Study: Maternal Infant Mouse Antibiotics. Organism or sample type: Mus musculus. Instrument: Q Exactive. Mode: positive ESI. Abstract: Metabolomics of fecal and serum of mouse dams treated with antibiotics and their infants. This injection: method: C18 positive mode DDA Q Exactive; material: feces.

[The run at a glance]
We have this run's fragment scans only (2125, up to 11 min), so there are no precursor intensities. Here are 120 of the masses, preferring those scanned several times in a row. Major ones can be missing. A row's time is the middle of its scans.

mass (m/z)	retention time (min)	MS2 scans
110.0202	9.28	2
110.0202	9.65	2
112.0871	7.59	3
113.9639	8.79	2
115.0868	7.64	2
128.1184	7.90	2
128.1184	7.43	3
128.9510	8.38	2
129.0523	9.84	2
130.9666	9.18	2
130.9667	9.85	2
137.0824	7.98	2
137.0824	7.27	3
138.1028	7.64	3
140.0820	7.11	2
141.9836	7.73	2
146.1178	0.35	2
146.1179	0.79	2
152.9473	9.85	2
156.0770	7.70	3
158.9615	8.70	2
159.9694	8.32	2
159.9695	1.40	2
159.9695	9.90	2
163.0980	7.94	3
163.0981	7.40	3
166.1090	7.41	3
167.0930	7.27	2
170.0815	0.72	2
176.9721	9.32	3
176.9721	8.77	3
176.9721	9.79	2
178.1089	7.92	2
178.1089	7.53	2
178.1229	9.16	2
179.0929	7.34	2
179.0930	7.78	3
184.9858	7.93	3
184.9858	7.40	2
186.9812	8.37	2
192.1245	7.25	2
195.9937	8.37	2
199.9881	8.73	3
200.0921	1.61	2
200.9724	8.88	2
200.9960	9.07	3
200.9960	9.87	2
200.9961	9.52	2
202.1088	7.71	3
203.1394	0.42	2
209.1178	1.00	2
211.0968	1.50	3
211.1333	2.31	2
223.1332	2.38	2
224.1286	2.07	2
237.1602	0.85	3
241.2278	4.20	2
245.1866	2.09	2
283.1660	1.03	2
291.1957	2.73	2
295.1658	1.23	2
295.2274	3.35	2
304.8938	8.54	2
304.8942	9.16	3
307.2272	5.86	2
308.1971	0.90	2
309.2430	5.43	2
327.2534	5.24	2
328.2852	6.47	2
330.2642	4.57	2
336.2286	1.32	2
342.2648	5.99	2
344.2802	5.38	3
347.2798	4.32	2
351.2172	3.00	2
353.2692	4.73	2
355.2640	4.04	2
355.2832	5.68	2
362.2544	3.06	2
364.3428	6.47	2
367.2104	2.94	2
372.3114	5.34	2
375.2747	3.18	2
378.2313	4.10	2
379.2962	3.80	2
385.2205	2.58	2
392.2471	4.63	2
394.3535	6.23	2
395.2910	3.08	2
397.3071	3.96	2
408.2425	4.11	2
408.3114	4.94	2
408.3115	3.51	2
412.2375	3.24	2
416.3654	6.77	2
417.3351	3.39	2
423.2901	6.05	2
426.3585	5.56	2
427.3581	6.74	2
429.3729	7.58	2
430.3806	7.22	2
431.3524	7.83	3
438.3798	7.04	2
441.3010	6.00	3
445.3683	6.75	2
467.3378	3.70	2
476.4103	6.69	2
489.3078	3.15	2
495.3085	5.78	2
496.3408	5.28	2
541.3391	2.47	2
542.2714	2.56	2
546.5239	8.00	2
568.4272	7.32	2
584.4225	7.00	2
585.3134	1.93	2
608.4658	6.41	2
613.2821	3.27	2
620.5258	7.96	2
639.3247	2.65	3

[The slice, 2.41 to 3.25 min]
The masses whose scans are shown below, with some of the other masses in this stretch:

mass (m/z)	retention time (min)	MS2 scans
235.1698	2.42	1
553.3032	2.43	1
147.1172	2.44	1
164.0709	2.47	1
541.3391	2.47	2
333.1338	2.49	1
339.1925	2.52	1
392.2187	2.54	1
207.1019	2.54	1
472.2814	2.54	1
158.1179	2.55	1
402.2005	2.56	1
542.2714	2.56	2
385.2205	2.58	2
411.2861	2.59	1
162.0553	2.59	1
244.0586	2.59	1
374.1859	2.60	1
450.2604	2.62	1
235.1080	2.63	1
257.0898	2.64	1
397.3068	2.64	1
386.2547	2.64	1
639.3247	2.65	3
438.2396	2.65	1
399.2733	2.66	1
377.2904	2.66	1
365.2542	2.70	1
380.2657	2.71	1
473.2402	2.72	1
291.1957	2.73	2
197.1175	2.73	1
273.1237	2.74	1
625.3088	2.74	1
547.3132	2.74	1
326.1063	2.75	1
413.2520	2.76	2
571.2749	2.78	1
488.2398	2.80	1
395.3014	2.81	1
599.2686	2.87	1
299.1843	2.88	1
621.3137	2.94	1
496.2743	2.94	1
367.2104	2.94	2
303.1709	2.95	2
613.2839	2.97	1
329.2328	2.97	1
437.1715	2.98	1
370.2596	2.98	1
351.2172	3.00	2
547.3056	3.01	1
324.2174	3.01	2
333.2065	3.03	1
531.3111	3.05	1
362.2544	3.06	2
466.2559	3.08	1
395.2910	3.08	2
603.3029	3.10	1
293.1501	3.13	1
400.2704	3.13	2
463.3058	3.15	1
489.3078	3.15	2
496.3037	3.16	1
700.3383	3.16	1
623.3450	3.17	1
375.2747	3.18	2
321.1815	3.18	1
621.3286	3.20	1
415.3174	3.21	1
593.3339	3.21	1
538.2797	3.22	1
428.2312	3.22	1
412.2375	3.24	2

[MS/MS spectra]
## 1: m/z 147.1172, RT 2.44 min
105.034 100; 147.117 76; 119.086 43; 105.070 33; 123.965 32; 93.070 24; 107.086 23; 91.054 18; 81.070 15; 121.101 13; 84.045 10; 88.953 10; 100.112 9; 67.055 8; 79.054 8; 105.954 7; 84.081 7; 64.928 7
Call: Composition C11H15+; not identified further. May be an in-source fragment.
Assigned peaks: 67.055 C5H7+ (loss of C6H8); 79.054 C6H7+ (loss of C5H8); 81.070 C6H9+ (loss of C5H6); 91.054 C7H7+ (loss of C4H8); 93.070 C7H9+ (loss of C4H6); 105.070 C8H9+ (loss of C3H6); 107.086 C8H11+ (loss of C3H4); 119.086 C9H11+ (loss of C2H4); 147.117 C11H15+ (precursor)

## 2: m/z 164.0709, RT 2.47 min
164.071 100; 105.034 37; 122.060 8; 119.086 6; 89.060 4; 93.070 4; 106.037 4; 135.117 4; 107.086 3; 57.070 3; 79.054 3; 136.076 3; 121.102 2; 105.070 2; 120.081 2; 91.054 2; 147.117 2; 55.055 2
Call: Likely formula C9H9NO2 ([M+H]+, ion C9H10NO2+).
Assigned peaks: 55.055 C4H7+; 79.054 C6H7+ (loss of C3H3NO2); 91.054 C7H7+ (loss of C2H3NO2); 93.070 C7H9+ (loss of C2HNO2); 105.034 C7H5O+ (loss of C2H5NO); 105.070 C8H9+ (loss of CHNO2); 120.081 C8H10N+ (loss of CO2); 122.060 C7H8NO+ (loss of C2H2O); 136.076 C8H10NO+ (loss of CO); 164.071 C9H10NO2+ (precursor)

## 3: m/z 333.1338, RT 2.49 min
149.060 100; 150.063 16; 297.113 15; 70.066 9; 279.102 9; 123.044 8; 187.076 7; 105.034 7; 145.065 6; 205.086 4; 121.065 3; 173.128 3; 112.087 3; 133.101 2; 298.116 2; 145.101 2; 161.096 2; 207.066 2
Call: Ion formula probably C18H21O6+.
Assigned peaks: 105.034 C7H5O+; 123.044 C7H7O2+; 145.065 C10H9O+; 149.060 C9H9O2+; 187.076 C12H11O2+; 279.102 C18H15O3+ (loss of 3 H2O); 297.113 C18H17O4+ (loss of 2 H2O)

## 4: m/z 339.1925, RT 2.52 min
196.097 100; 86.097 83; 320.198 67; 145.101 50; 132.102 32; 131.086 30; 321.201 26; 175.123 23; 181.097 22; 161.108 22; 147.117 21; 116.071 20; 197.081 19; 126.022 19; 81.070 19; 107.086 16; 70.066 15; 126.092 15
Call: Fragments with one fitting formula: 161.108 C10H13N2+, 147.117 C11H15+, 145.101 C11H13+, 132.102 C6H14NO2+, 131.086 C10H11+, 126.092 C7H12NO+, 116.071 C5H10NO2+, 107.086 C8H11+, 86.097 C5H12N+, 81.070 C6H9+, 70.066 C4H8N+. Commonly read as 86.097 (leucine or isoleucine immonium), though other structures fit.

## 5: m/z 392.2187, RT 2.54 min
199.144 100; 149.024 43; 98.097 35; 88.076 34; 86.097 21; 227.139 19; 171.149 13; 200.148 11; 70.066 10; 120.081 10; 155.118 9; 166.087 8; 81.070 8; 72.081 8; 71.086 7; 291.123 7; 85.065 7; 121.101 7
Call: Ion formula probably C20H30N3O5+.
Assigned peaks: 70.066 C4H8N+; 71.086 C5H11+; 72.081 C4H10N+; 81.070 C6H9+; 85.065 C5H9O+; 86.097 C5H12N+; 88.076 C4H10NO+; 98.097 C6H12N+; 120.081 C8H10N+; 149.024 C8H5O3+; 155.118 C8H15N2O+; 166.087 C9H12NO2+; 171.149 C9H19N2O+; 199.144 C10H19N2O2+; 227.139 C11H19N2O3+; 291.123 C16H19O5+

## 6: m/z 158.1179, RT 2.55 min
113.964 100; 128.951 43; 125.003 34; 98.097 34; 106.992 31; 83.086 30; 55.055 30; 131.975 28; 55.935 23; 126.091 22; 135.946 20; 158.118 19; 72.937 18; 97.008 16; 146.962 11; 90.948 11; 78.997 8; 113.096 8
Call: Ion formula probably C8H16NO2+. Much of the strong signal is not assigned to this ion.

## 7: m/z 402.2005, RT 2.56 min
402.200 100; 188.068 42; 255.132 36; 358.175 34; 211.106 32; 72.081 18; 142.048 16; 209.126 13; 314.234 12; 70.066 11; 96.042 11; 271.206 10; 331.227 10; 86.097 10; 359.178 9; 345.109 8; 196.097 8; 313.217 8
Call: Tentatively Ile-Thr-Phe, CCC(C)C(N)C(=O)NC(C(=O)NC(Cc1ccccc1)C(=O)O)C(C)O or a related isomer (C19H29N3O5, [M+Na]+).
Assigned peaks: 70.066 C4H8N+; 72.081 C4H10N+; 86.097 C5H12N+; 96.042 C3H7NNaO+; 142.048 C4H9NNaO3+; 188.068 C9H11NNaO2+; 196.097 C10H14NO3+; 209.126 C9H18N2NaO2+; 211.106 C8H16N2NaO3+; 255.132 C10H20N2NaO4+; 358.175 C17H25N3NaO4+ (loss of C2H4O); 402.200 C19H29N3NaO5+ (precursor)

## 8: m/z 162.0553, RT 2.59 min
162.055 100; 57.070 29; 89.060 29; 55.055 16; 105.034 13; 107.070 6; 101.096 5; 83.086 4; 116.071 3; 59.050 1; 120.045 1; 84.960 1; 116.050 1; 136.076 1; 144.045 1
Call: Ion formula probably C9H8NO2+.

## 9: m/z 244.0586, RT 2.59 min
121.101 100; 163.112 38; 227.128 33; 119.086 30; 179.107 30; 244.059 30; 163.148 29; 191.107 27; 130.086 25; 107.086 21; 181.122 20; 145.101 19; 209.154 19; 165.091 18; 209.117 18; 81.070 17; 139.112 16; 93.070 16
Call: Composition C11H11NNaO4+; not identified further. Another ion of the same compound would help confirm this. Much of the strong signal is not assigned to this ion.

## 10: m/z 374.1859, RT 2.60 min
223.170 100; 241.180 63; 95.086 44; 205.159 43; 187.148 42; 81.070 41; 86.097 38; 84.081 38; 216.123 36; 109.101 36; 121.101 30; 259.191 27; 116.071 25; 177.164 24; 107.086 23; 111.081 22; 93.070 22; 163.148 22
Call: Fragments with one fitting formula: 163.148 C12H19+, 116.071 C5H10NO2+, 111.081 C7H11O+, 109.101 C8H13+, 107.086 C8H11+, 95.086 C7H11+, 93.070 C7H9+, 86.097 C5H12N+, 84.081 C5H10N+, 81.070 C6H9+. Commonly read as 86.097 (leucine or isoleucine immonium), 84.081 (lysine or pipecolate immonium), though other structures fit.

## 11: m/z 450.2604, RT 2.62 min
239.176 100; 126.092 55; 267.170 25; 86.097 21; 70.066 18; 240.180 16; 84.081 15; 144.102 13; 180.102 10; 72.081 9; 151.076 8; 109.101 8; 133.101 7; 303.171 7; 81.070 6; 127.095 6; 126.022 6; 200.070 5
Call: Ion formula probably C23H36N3O6+.
Assigned peaks: 70.066 C4H8N+; 72.081 C4H10N+; 81.070 C6H9+; 84.081 C5H10N+; 86.097 C5H12N+; 109.101 C8H13+; 126.092 C7H12NO+; 133.101 C10H13+; 144.102 C7H14NO2+; 151.076 C9H11O2+; 180.102 C10H14NO2+; 200.070 C12H10NO2+; 239.176 C13H23N2O2+; 267.170 C14H23N2O3+; 303.171 C17H23N2O3+

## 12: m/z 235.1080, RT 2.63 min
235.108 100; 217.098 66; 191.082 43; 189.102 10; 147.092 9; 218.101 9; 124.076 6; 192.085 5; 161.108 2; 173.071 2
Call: [M+H]+ of C12H14N2O3; best candidate, uncertain: 4-(2-hydroxyethyl)-6,7-dimethyl-1H-quinoxaline-2,3-dione, Cc1cc2[nH]c(=O)c(=O)n(CCO)c2cc1C.
Structure candidates for C12H14N2O3 [M+H]+, most likely first: 4-(2-hydroxyethyl)-6,7-dimethyl-1H-quinoxaline-2,3-dione, Cc1cc2[nH]c(=O)c(=O)n(CCO)c2cc1C: 0.56; other: 0.44
Assigned peaks: 124.076 C7H10NO+; 147.092 C9H11N2+ (loss of C3H4O3); 189.102 C11H13N2O+ (loss of CH2O2); 191.082 C10H11N2O2+ (loss of C2H4O); 217.098 C12H13N2O2+ (loss of H2O); 235.108 C12H15N2O3+ (precursor)

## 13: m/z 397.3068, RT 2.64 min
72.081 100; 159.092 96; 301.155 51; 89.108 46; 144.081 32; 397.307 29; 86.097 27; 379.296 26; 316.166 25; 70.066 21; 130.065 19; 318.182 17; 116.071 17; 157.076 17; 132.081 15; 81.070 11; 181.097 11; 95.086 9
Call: Likely formula C22H40N2O4 ([M+H]+, ion C22H41N2O4+).
Assigned peaks: 70.066 C4H8N+; 72.081 C4H10N+; 81.070 C6H9+; 86.097 C5H12N+; 89.108 C4H13N2+; 95.086 C7H11+; 116.071 C5H10NO2+; 130.065 C9H8N+; 132.081 C9H10N+; 144.081 C10H10N+; 157.076 C10H9N2+; 159.092 C10H11N2+; 181.097 C9H13N2O2+; 379.296 C22H39N2O3+ (loss of H2O); 397.307 C22H41N2O4+ (precursor)

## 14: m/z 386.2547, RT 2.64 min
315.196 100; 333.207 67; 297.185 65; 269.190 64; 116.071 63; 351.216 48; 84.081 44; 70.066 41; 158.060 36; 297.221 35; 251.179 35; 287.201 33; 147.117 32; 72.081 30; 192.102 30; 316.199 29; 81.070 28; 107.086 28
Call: Ion formula probably C20H36NO6+.
Assigned peaks: 81.070 C6H9+; 107.086 C8H11+; 147.117 C11H15+; 158.060 C10H8NO+; 192.102 C11H14NO2+; 251.179 C19H23+; 269.190 C19H25O+; 287.201 C19H27O2+; 297.185 C20H25O2+; 315.196 C20H27O3+; 333.207 C20H29O4+ (loss of 2 H2O + NH3); 351.216 C20H31O5+ (loss of H2O + NH3)

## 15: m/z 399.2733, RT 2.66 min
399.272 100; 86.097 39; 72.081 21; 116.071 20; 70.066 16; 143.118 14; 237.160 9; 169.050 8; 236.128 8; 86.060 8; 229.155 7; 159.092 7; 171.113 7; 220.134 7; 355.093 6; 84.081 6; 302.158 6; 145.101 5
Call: Fragments with one fitting formula: 169.050 C8H9O4+, 159.092 C10H11N2+, 145.101 C11H13+, 143.118 C7H15N2O+, 116.071 C5H10NO2+, 86.097 C5H12N+, 86.060 C4H8NO+, 84.081 C5H10N+, 72.081 C4H10N+, 70.066 C4H8N+. Commonly read as 159.092 (tryptophan immonium), 86.097 (leucine or isoleucine immonium), 84.081 (lysine or pipecolate immonium), though other structures fit.

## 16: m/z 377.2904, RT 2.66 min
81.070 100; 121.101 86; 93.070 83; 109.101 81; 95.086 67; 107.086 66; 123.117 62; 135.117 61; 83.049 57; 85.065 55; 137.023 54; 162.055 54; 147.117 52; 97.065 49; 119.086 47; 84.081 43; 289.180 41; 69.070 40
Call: Fragments with one fitting formula: 147.117 C11H15+, 135.117 C10H15+, 123.117 C9H15+, 119.086 C9H11+, 109.101 C8H13+, 107.086 C8H11+, 97.065 C6H9O+, 95.086 C7H11+, 93.070 C7H9+, 85.065 C5H9O+, 84.081 C5H10N+, 83.049 C5H7O+, 81.070 C6H9+, 69.070 C5H9+. Commonly read as 84.081 (lysine or pipecolate immonium), though other structures fit.

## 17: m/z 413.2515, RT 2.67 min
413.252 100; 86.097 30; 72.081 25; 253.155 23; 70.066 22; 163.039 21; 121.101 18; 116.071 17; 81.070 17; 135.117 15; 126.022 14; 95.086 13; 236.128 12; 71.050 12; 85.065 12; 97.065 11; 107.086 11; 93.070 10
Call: Fragments with one fitting formula: 135.117 C10H15+, 116.071 C5H10NO2+, 107.086 C8H11+, 97.065 C6H9O+, 95.086 C7H11+, 93.070 C7H9+, 86.097 C5H12N+, 85.065 C5H9O+, 81.070 C6H9+, 72.081 C4H10N+, 71.050 C4H7O+, 70.066 C4H8N+. Commonly read as 86.097 (leucine or isoleucine immonium), 70.066 (proline immonium), though other structures fit.

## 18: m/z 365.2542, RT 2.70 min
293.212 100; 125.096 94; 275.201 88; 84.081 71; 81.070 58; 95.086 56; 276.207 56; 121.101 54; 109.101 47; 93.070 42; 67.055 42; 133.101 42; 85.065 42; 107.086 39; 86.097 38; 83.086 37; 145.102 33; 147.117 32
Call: Fragments with one fitting formula: 147.117 C11H15+, 145.102 C11H13+, 133.101 C10H13+, 125.096 C8H13O+, 109.101 C8H13+, 107.086 C8H11+, 95.086 C7H11+, 93.070 C7H9+, 86.097 C5H12N+, 85.065 C5H9O+, 84.081 C5H10N+, 83.086 C6H11+, 81.070 C6H9+, 67.055 C5H7+. Commonly read as 86.097 (leucine or isoleucine immonium), 84.081 (lysine or pipecolate immonium), though other structures fit.

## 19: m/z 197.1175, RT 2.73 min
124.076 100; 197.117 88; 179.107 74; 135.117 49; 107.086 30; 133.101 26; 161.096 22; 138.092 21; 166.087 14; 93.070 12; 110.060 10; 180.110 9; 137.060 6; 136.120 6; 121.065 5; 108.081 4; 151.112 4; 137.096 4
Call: Composition C11H17O3+; not identified further.
Assigned peaks: 93.070 C7H9+; 107.086 C8H11+ (loss of C3H6O3); 121.065 C8H9O+ (loss of C3H8O2); 133.101 C10H13+ (loss of CH2O2 + H2O); 135.117 C10H15+ (loss of CH2O3); 137.060 C8H9O2+ (loss of C3H8O); 161.096 C11H13O+ (loss of 2 H2O); 179.107 C11H15O2+ (loss of H2O); 197.117 C11H17O3+ (precursor)

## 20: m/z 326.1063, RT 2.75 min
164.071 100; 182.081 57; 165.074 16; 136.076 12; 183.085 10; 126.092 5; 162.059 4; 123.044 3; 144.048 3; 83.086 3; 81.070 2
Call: Tentative formulas, best first: C15H20NO5S+ 0.24. Fragments with one fitting formula: 136.076 C8H10NO+.

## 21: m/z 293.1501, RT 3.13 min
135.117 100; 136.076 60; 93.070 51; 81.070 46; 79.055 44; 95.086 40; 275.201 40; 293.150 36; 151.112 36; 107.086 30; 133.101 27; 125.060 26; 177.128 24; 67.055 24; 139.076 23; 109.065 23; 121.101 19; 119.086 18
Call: Ion formula probably C15H21N2O4+. Another ion of the same compound would help confirm this.
Assigned peaks: 67.055 C5H7+; 79.055 C6H7+; 81.070 C6H9+; 93.070 C7H9+; 95.086 C7H11+; 107.086 C8H11+; 109.065 C7H9O+; 119.086 C9H11+; 125.060 C7H9O2+; 133.101 C10H13+; 135.117 C10H15+; 136.076 C8H10NO+; 139.076 C8H11O2+; 151.112 C10H15O+; 177.128 C12H17O+; 293.150 C15H21N2O4+ (precursor)

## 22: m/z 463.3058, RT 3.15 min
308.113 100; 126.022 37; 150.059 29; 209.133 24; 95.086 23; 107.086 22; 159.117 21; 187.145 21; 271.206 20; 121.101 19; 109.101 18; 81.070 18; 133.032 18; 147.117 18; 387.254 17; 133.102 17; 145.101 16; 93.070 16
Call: Fragments with one fitting formula: 159.117 C12H15+, 147.117 C11H15+, 145.101 C11H13+, 133.102 C10H13+, 109.101 C8H13+, 107.086 C8H11+, 95.086 C7H11+, 93.070 C7H9+, 81.070 C6H9+.

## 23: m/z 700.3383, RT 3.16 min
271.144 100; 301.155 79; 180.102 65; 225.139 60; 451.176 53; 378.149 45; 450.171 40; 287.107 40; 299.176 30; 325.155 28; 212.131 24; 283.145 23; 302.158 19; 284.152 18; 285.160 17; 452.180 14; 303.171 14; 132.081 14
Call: Fragments with one fitting formula: 132.081 C9H10N+.

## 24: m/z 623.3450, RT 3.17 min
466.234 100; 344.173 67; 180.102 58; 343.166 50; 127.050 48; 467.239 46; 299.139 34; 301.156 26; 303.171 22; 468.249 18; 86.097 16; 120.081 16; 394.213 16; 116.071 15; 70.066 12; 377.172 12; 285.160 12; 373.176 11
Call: Ion formula probably C34H47N4O7+.
Assigned peaks: 70.066 C4H8N+; 86.097 C5H12N+; 116.071 C5H10NO2+; 120.081 C8H10N+; 127.050 C5H7N2O2+; 180.102 C10H14NO2+; 285.160 C17H21N2O2+; 299.139 C17H19N2O3+; 301.156 C17H21N2O3+; 303.171 C17H23N2O3+; 343.166 C19H23N2O4+; 344.173 C19H24N2O4+•; 373.176 C20H25N2O5+; 377.172 C19H25N2O6+; 394.213 C23H28N3O3+; 466.234 C26H32N3O5+; 468.249 C26H34N3O5+

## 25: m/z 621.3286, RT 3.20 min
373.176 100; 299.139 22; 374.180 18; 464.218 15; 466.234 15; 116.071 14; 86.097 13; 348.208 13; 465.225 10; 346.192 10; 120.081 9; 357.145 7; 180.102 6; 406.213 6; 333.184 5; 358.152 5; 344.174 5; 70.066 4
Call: Ion formula probably C34H45N4O7+.
Assigned peaks: 70.066 C4H8N+; 86.097 C5H12N+; 116.071 C5H10NO2+; 120.081 C8H10N+; 180.102 C10H14NO2+; 299.139 C17H19N2O3+; 346.192 C22H24N3O+; 348.208 C22H26N3O+; 357.145 C19H21N2O5+; 373.176 C20H25N2O5+; 406.213 C24H28N3O3+; 464.218 C26H30N3O5+; 465.225 C26H31N3O5+•; 466.234 C26H32N3O5+

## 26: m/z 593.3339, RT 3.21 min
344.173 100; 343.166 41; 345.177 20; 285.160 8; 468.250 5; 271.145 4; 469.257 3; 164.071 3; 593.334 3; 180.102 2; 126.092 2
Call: Likely formula C33H44N4O6 ([M+H]+, ion C33H45N4O6+).
Structure candidates for C33H44N4O6 [M+H]+, most likely first: CCC1=C(C)C(Cc2[nH]c(C=C3N=C(CC4NC(=O)C(C)C4CC)C(C)=C3CCC(=O)O)c(CCC(=O)O)c2C)NC1=O (in silico): 0.16; other: 0.84
Assigned peaks: 285.160 C17H21N2O2+; 343.166 C19H23N2O4+; 344.173 C19H24N2O4+•; 468.250 C26H34N3O5+; 593.334 C33H45N4O6+ (precursor)

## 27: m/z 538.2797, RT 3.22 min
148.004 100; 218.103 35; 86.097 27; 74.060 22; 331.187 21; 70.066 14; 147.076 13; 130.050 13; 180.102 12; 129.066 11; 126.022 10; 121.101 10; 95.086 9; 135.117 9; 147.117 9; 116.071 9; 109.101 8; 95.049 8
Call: Fragments with one fitting formula: 147.117 C11H15+, 147.076 C5H11N2O3+, 135.117 C10H15+, 130.050 C5H8NO3+, 129.066 C5H9N2O2+, 116.071 C5H10NO2+, 109.101 C8H13+, 95.086 C7H11+, 95.049 C6H7O+, 86.097 C5H12N+, 74.060 C3H8NO+, 70.066 C4H8N+. Commonly read as 86.097 (leucine or isoleucine immonium), though other structures fit.

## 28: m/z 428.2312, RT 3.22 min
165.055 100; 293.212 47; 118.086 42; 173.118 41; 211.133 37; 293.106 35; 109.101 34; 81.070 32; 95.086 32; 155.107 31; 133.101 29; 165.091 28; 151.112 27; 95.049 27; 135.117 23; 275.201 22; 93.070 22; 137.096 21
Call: Fragments with one fitting formula: 173.118 C9H17O3+, 155.107 C9H15O2+, 151.112 C10H15O+, 137.096 C9H13O+, 135.117 C10H15+, 133.101 C10H13+, 118.086 C5H12NO2+, 109.101 C8H13+, 95.086 C7H11+, 95.049 C6H7O+, 93.070 C7H9+, 81.070 C6H9+.

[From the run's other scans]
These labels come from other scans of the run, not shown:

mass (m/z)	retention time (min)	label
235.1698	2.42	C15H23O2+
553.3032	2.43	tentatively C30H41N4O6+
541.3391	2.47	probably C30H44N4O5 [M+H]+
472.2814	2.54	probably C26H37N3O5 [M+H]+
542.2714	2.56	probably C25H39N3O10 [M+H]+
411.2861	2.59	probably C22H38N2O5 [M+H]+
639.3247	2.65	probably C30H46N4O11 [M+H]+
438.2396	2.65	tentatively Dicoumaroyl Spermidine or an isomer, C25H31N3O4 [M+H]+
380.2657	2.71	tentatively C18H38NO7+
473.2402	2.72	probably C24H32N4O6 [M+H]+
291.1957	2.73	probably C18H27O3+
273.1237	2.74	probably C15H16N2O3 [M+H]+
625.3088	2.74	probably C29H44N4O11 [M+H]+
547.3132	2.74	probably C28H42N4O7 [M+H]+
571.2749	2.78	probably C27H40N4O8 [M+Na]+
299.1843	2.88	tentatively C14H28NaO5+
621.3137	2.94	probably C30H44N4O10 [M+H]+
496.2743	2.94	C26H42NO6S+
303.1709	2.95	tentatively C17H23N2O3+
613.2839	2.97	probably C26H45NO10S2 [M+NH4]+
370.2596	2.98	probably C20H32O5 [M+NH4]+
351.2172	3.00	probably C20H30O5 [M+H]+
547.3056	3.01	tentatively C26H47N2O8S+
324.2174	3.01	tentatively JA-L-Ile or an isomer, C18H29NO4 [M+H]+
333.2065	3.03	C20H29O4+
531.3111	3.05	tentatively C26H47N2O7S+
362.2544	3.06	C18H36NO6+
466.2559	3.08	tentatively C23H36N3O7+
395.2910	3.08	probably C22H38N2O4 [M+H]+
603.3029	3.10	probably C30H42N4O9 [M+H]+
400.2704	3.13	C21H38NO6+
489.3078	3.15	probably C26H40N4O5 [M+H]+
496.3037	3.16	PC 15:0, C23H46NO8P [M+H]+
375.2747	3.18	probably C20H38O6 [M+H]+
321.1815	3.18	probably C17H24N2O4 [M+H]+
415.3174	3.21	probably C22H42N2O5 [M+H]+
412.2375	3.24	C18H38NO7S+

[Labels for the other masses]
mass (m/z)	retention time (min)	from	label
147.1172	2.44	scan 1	C11H15+
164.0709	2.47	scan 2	probably C9H9NO2 [M+H]+
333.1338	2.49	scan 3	tentatively C18H21O6+
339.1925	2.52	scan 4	unlabelled
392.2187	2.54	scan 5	tentatively C20H30N3O5+
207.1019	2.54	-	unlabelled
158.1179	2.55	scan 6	tentatively C8H16NO2+ (the spectrum may be mixed)
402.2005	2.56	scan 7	tentatively Ile-Thr-Phe or an isomer, C19H29N3O5 [M+Na]+
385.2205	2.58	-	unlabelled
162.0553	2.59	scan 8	tentatively C9H8NO2+
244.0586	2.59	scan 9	probably C11H11NNaO4+ (the spectrum may be mixed)
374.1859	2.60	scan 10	unlabelled
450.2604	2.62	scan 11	tentatively C23H36N3O6+
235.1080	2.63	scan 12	tentatively 4-(2-hydroxyethyl)-6,7-dimethyl-1H-quinoxaline-2,3-dione, C12H14N2O3 [M+H]+
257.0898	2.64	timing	probably [M+Na]+ of the molecule that gives 235.1080 (C12H14N2O3)
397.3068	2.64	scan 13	probably C22H40N2O4 [M+H]+
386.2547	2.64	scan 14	tentatively C20H36NO6+
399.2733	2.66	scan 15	unlabelled
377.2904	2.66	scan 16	unlabelled
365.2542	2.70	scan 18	unlabelled
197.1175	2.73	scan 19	C11H17O3+
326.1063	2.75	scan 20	unlabelled
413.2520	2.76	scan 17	unlabelled
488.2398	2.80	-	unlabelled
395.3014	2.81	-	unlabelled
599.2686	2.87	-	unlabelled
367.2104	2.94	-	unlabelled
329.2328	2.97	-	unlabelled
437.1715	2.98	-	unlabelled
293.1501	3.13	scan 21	tentatively C15H21N2O4+
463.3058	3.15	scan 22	unlabelled
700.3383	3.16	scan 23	unlabelled
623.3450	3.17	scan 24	tentatively C34H47N4O7+
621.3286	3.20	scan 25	tentatively C34H45N4O7+
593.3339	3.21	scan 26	probably C33H44N4O6 [M+H]+
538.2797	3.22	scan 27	unlabelled
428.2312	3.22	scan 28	unlabelled

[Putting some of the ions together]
- At 2.63 min, 2 masses probably come from one molecule, tentatively 4-(2-hydroxyethyl)-6,7-dimethyl-1H-quinoxaline-2,3-dione (C12H14N2O3): 235.1080 [M+H]+ and 257.0898 [M+Na]+.